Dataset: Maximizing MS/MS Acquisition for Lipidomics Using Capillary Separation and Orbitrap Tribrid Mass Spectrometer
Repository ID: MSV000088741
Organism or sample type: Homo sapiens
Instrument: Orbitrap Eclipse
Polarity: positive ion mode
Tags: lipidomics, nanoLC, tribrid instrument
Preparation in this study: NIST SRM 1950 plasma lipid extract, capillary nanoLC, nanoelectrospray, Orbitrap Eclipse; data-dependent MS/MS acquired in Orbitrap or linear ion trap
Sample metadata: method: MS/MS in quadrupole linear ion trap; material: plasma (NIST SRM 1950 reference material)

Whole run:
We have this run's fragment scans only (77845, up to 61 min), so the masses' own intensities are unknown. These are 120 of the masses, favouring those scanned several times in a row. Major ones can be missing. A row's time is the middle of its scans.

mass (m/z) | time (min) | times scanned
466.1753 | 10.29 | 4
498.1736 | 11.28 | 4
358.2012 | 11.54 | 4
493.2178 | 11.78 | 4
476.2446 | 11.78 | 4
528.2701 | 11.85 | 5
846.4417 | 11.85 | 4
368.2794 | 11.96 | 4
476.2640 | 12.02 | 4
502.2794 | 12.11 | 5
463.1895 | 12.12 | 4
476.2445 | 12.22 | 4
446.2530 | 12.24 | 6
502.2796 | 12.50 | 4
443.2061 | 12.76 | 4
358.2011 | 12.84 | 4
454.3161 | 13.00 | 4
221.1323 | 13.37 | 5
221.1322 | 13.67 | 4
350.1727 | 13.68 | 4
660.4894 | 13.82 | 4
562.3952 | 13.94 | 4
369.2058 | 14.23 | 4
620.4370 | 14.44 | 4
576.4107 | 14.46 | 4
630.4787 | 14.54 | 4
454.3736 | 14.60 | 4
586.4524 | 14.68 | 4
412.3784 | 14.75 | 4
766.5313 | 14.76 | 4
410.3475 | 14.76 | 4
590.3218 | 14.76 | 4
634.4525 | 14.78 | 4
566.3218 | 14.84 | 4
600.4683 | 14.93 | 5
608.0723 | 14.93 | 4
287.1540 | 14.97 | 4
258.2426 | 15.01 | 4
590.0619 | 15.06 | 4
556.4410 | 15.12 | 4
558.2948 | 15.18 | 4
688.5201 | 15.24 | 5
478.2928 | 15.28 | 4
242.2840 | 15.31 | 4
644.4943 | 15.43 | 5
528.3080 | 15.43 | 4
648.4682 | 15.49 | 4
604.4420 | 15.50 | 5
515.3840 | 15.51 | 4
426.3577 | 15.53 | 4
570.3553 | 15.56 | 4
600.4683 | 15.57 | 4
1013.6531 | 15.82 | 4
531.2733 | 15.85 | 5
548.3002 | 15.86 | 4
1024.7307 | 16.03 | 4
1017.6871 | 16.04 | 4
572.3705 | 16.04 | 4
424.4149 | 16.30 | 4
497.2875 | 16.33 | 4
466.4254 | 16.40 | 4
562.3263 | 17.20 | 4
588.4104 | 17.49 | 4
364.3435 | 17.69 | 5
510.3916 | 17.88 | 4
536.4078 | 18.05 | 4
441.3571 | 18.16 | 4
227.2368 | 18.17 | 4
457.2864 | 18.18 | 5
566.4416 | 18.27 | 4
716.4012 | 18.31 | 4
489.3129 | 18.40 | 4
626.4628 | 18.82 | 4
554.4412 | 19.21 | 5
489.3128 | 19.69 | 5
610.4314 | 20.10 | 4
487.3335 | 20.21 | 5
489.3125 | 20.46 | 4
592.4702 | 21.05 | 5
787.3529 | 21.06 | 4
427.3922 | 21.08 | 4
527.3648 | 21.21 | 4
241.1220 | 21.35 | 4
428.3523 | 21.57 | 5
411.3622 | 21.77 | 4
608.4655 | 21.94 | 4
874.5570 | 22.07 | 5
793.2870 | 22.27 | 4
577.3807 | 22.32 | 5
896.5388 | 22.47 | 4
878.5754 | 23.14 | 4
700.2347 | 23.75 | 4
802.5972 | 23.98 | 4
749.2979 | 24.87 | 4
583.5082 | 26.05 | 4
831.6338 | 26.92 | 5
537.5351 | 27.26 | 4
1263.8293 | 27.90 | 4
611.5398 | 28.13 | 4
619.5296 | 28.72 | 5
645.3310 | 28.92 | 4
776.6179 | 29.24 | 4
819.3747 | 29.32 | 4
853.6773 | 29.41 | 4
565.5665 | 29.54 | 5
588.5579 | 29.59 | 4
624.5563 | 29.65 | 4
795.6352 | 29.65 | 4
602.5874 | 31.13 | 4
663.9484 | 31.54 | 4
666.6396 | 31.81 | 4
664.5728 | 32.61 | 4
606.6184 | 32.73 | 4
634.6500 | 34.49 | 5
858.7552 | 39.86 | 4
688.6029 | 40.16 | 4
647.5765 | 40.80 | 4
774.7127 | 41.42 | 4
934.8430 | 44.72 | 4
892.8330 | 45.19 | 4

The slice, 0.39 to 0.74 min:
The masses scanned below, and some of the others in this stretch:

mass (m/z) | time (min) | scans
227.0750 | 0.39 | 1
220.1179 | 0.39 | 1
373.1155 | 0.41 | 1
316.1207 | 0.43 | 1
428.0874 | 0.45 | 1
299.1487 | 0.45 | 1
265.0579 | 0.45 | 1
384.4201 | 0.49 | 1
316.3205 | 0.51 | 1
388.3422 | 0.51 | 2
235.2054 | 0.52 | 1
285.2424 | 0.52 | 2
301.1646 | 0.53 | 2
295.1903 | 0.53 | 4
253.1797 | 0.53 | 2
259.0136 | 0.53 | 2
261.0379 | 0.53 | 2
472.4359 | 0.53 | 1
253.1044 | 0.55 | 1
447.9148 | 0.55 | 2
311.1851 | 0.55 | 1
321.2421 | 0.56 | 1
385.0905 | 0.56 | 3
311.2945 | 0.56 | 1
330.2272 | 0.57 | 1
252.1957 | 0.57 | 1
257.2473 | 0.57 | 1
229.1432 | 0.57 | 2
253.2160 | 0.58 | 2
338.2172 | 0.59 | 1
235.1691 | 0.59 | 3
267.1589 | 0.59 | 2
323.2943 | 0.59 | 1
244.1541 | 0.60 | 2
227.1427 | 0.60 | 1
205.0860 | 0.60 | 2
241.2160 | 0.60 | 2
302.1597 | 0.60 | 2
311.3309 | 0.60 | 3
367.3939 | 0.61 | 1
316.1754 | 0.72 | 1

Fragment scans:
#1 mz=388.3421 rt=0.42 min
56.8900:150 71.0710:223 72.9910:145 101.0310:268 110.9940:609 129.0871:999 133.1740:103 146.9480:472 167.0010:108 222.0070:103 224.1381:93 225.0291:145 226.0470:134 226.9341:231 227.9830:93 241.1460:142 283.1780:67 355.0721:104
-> Best ion formula, uncertain: C22H46NO4+. Some main peaks are unassigned, so the spectrum may be mixed.

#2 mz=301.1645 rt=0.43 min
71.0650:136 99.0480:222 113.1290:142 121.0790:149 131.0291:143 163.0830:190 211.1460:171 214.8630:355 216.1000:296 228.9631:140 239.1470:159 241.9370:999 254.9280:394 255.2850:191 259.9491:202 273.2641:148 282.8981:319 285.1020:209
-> Formula: undetermined. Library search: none.

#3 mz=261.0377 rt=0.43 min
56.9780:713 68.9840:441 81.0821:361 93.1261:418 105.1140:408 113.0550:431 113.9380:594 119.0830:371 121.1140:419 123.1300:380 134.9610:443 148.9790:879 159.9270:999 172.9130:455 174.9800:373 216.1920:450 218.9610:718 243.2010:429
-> Formula: undetermined. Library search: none.

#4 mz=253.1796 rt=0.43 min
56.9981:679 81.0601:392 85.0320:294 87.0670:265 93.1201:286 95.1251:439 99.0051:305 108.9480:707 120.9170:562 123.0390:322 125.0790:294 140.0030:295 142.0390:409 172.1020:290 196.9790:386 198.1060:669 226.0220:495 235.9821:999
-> Formula: undetermined. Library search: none.

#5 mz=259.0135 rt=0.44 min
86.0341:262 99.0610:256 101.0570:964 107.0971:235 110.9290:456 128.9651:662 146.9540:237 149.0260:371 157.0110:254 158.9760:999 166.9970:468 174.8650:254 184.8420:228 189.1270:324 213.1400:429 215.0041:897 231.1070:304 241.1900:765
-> Best ion formula, uncertain: C8H13Cl2O5+. Some main peaks are unassigned, so the spectrum may be mixed.

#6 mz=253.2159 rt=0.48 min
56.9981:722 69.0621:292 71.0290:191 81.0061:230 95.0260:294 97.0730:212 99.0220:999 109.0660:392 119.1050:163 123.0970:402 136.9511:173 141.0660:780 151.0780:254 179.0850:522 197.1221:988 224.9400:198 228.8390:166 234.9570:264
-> Best ion formula, uncertain: C16H29O2+. This scan alone may not settle the call. Some main peaks are unassigned, so the spectrum may be mixed.

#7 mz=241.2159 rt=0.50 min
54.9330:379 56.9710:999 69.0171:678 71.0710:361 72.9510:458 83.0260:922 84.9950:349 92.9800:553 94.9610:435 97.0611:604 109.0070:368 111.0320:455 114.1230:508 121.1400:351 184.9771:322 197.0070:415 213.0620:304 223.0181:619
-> Formula: undetermined. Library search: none.

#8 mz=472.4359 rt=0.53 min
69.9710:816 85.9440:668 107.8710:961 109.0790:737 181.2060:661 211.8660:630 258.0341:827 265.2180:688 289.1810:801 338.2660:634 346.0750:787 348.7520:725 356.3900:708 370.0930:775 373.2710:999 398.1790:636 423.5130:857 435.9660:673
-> Best ion formula, uncertain: C28H58NO4+. Some main peaks are unassigned, so the spectrum may be mixed.

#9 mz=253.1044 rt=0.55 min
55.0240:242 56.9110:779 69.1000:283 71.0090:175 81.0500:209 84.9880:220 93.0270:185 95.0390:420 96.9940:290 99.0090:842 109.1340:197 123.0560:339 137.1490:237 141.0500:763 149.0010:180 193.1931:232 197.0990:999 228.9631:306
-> Formula: undetermined. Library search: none.

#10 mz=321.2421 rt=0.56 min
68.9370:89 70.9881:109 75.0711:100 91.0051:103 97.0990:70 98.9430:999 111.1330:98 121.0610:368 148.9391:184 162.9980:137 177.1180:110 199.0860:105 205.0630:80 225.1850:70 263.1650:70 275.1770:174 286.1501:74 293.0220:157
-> Best ion formula, uncertain: C20H33O3+. This ion alone may not settle the call. Some main peaks are unassigned, so the spectrum may be mixed.

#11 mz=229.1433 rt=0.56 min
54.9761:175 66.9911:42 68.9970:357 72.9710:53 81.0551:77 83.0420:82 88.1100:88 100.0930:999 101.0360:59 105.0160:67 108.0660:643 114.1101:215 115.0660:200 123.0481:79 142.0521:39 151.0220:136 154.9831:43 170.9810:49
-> Best ion formula, uncertain: C12H21O4+. This ion alone may not settle the call. Some main peaks are unassigned, so the spectrum may be mixed.

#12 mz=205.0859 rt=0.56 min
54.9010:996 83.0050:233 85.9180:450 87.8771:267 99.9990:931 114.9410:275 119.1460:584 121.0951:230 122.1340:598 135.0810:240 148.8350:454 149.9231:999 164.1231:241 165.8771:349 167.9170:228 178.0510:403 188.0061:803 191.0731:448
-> Best ion formula, uncertain: C12H13O3+. Some main peaks are unassigned, so the spectrum may be mixed.

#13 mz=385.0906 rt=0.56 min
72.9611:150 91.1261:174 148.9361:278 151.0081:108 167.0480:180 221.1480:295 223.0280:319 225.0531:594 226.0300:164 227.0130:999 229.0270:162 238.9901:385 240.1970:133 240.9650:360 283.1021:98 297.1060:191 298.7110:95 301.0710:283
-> Reads as siloxane background ion. This scan alone may not settle the call. (p = 0.93)

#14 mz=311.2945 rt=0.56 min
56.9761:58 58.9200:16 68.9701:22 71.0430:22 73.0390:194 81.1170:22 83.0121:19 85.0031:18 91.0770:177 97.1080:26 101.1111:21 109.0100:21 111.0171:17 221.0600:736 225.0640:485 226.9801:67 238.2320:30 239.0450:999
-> Best ion formula, uncertain: C20H39O2+. Some main peaks are unassigned, so the spectrum may be mixed.

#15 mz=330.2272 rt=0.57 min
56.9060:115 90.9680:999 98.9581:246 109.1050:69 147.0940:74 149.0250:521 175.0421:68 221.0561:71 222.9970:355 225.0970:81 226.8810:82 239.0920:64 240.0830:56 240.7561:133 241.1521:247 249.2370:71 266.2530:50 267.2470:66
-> Best ion formula, uncertain: C17H32NO5+. Some main peaks are unassigned, so the spectrum may be mixed.

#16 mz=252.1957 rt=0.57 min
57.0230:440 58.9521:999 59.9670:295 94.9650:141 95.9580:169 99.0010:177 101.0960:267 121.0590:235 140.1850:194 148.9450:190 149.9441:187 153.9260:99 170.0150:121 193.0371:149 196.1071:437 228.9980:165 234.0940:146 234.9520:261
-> Best ion formula, uncertain: C15H26NO2+. Some main peaks are unassigned, so the spectrum may be mixed.

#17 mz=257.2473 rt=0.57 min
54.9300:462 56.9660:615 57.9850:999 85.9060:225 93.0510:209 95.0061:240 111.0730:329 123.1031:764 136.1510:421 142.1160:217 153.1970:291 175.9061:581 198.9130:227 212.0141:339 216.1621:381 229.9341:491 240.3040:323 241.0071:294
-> Best ion formula, uncertain: C16H33O2+. Some main peaks are unassigned, so the spectrum may be mixed.

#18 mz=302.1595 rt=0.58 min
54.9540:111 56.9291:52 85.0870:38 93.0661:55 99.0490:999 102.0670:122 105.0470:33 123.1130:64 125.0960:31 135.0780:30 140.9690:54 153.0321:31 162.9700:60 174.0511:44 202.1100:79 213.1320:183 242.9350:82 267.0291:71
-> Composition C14H24NO6+; not identified further. This scan alone may not settle the call. Some main peaks are unassigned, so the spectrum may be mixed.

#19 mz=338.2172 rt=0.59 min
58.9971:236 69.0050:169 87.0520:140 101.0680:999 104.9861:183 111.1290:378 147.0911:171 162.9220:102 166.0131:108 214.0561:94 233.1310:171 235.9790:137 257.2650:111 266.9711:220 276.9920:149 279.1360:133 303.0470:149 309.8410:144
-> Formula: undetermined. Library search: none.

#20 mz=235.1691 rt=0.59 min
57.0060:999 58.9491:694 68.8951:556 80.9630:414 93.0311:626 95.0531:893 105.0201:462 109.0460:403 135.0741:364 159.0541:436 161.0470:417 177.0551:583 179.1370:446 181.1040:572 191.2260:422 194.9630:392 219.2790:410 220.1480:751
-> Best ion formula, uncertain: C15H23O2+. Some main peaks are unassigned, so the spectrum may be mixed.

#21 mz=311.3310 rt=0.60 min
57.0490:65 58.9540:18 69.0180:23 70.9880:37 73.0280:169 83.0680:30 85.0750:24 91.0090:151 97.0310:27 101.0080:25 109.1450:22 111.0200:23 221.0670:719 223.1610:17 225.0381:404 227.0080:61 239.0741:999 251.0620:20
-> Reads as siloxane background ion. This scan alone may not settle the call. (p = 0.93)

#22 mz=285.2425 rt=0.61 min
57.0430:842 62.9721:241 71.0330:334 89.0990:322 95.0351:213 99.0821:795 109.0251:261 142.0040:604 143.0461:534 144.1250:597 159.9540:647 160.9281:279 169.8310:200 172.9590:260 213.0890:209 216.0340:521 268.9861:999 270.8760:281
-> Best ion formula, uncertain: C17H33O3+. Some main peaks are unassigned, so the spectrum may be mixed.

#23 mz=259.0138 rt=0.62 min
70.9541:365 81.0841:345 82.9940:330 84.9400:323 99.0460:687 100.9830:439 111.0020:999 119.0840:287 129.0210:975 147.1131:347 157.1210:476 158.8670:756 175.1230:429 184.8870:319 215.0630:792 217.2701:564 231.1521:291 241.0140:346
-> Formula: undetermined. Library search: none.

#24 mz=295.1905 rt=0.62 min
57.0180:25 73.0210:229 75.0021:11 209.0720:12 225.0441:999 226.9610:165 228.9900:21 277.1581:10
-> Reads as siloxane background ion. This scan alone may not settle the call. (p = 0.93)

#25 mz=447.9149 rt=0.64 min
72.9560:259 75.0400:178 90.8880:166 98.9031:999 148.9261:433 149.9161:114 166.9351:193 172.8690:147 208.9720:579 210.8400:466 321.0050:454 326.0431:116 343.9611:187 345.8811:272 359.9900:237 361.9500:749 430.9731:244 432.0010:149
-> Reads as inorganic or metal-containing ion. (p = 0.65)

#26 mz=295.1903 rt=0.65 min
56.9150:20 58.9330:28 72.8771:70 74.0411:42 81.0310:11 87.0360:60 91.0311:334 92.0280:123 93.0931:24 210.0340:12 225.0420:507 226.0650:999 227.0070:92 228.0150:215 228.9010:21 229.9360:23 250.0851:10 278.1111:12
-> Reads as siloxane background ion. This scan alone may not settle the call. (p = 0.93)

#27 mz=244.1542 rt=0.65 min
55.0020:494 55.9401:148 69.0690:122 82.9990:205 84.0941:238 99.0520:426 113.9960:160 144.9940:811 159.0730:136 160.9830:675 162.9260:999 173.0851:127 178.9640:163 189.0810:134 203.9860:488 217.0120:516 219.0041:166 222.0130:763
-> Composition C12H22NO4+; not identified further. This scan alone may not settle the call. Some main peaks are unassigned, so the spectrum may be mixed.

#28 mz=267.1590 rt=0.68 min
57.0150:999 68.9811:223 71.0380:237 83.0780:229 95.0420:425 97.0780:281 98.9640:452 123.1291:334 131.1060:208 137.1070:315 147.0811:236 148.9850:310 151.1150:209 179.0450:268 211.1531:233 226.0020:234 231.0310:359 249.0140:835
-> Best ion formula, uncertain: C15H23O4+. This scan alone may not settle the call. Some main peaks are unassigned, so the spectrum may be mixed.

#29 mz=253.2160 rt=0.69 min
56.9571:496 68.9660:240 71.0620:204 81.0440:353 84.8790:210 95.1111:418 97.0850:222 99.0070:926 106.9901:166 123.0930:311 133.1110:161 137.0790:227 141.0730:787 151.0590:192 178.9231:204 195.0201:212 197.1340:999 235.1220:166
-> Formula: undetermined. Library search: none.

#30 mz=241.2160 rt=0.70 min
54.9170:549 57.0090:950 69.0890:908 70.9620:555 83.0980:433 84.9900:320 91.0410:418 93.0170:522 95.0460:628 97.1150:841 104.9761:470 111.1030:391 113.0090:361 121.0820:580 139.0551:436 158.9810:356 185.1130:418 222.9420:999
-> Best ion formula, uncertain: C15H29O2+. Some main peaks are unassigned, so the spectrum may be mixed.

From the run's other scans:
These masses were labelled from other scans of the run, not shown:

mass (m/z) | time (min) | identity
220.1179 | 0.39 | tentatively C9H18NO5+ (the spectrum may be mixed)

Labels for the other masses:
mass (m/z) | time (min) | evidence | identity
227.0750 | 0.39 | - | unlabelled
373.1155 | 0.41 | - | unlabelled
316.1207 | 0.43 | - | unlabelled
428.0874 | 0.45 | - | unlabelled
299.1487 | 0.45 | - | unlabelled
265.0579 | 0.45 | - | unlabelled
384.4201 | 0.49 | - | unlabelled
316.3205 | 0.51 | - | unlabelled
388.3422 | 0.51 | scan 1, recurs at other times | tentatively C22H46NO4+ (the spectrum may be mixed) (perhaps background, or a peak's tail)
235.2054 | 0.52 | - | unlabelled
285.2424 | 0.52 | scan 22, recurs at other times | tentatively C17H33O3+ (the spectrum may be mixed) (perhaps background, or a peak's tail)
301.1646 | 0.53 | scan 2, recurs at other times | unlabelled (perhaps background, or a peak's tail)
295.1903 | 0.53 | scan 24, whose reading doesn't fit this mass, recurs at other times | unlabelled (perhaps background, or a peak's tail)
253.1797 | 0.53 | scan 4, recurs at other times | unlabelled (perhaps background, or a peak's tail)
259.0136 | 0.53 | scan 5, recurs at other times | tentatively C8H13Cl2O5+ (the spectrum may be mixed) (perhaps background, or a peak's tail)
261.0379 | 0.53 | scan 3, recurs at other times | unlabelled (perhaps background, or a peak's tail)
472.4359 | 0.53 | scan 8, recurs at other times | tentatively C28H58NO4+ (the spectrum may be mixed) (perhaps background, or a peak's tail)
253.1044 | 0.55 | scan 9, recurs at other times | unlabelled (perhaps background, or a peak's tail)
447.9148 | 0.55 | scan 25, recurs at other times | probably an inorganic or metal-containing ion (perhaps background, or a peak's tail)
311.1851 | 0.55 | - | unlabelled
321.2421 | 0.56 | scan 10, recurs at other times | tentatively C20H33O3+ (the spectrum may be mixed) (perhaps background, or a peak's tail)
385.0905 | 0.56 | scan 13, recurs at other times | probably a siloxane background ion (perhaps background, or a peak's tail)
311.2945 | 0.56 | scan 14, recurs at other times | tentatively C20H39O2+ (the spectrum may be mixed) (perhaps background, or a peak's tail)
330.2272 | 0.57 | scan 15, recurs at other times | tentatively C17H32NO5+ (the spectrum may be mixed) (perhaps background, or a peak's tail)
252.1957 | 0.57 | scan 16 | tentatively C15H26NO2+ (the spectrum may be mixed)
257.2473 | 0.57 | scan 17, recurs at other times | tentatively C16H33O2+ (the spectrum may be mixed) (perhaps background, or a peak's tail)
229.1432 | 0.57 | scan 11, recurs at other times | tentatively C12H21O4+ (the spectrum may be mixed) (perhaps background, or a peak's tail)
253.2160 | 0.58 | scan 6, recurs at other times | tentatively C16H29O2+ (the spectrum may be mixed) (perhaps background, or a peak's tail)
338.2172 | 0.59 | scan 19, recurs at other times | unlabelled (perhaps background, or a peak's tail)
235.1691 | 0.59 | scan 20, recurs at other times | tentatively C15H23O2+ (the spectrum may be mixed) (perhaps background, or a peak's tail)
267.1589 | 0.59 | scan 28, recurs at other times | tentatively C15H23O4+ (the spectrum may be mixed) (perhaps background, or a peak's tail)
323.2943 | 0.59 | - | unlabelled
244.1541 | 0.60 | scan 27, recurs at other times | probably C12H22NO4+ (the spectrum may be mixed) (perhaps background, or a peak's tail)
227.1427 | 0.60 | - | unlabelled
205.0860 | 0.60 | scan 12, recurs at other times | tentatively C12H13O3+ (the spectrum may be mixed) (perhaps background, or a peak's tail)
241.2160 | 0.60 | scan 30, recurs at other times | tentatively C15H29O2+ (the spectrum may be mixed) (perhaps background, or a peak's tail)
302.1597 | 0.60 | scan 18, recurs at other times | probably C14H24NO6+ (the spectrum may be mixed) (perhaps background, or a peak's tail)
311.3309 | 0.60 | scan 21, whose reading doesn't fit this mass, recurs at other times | unlabelled (perhaps background, or a peak's tail)
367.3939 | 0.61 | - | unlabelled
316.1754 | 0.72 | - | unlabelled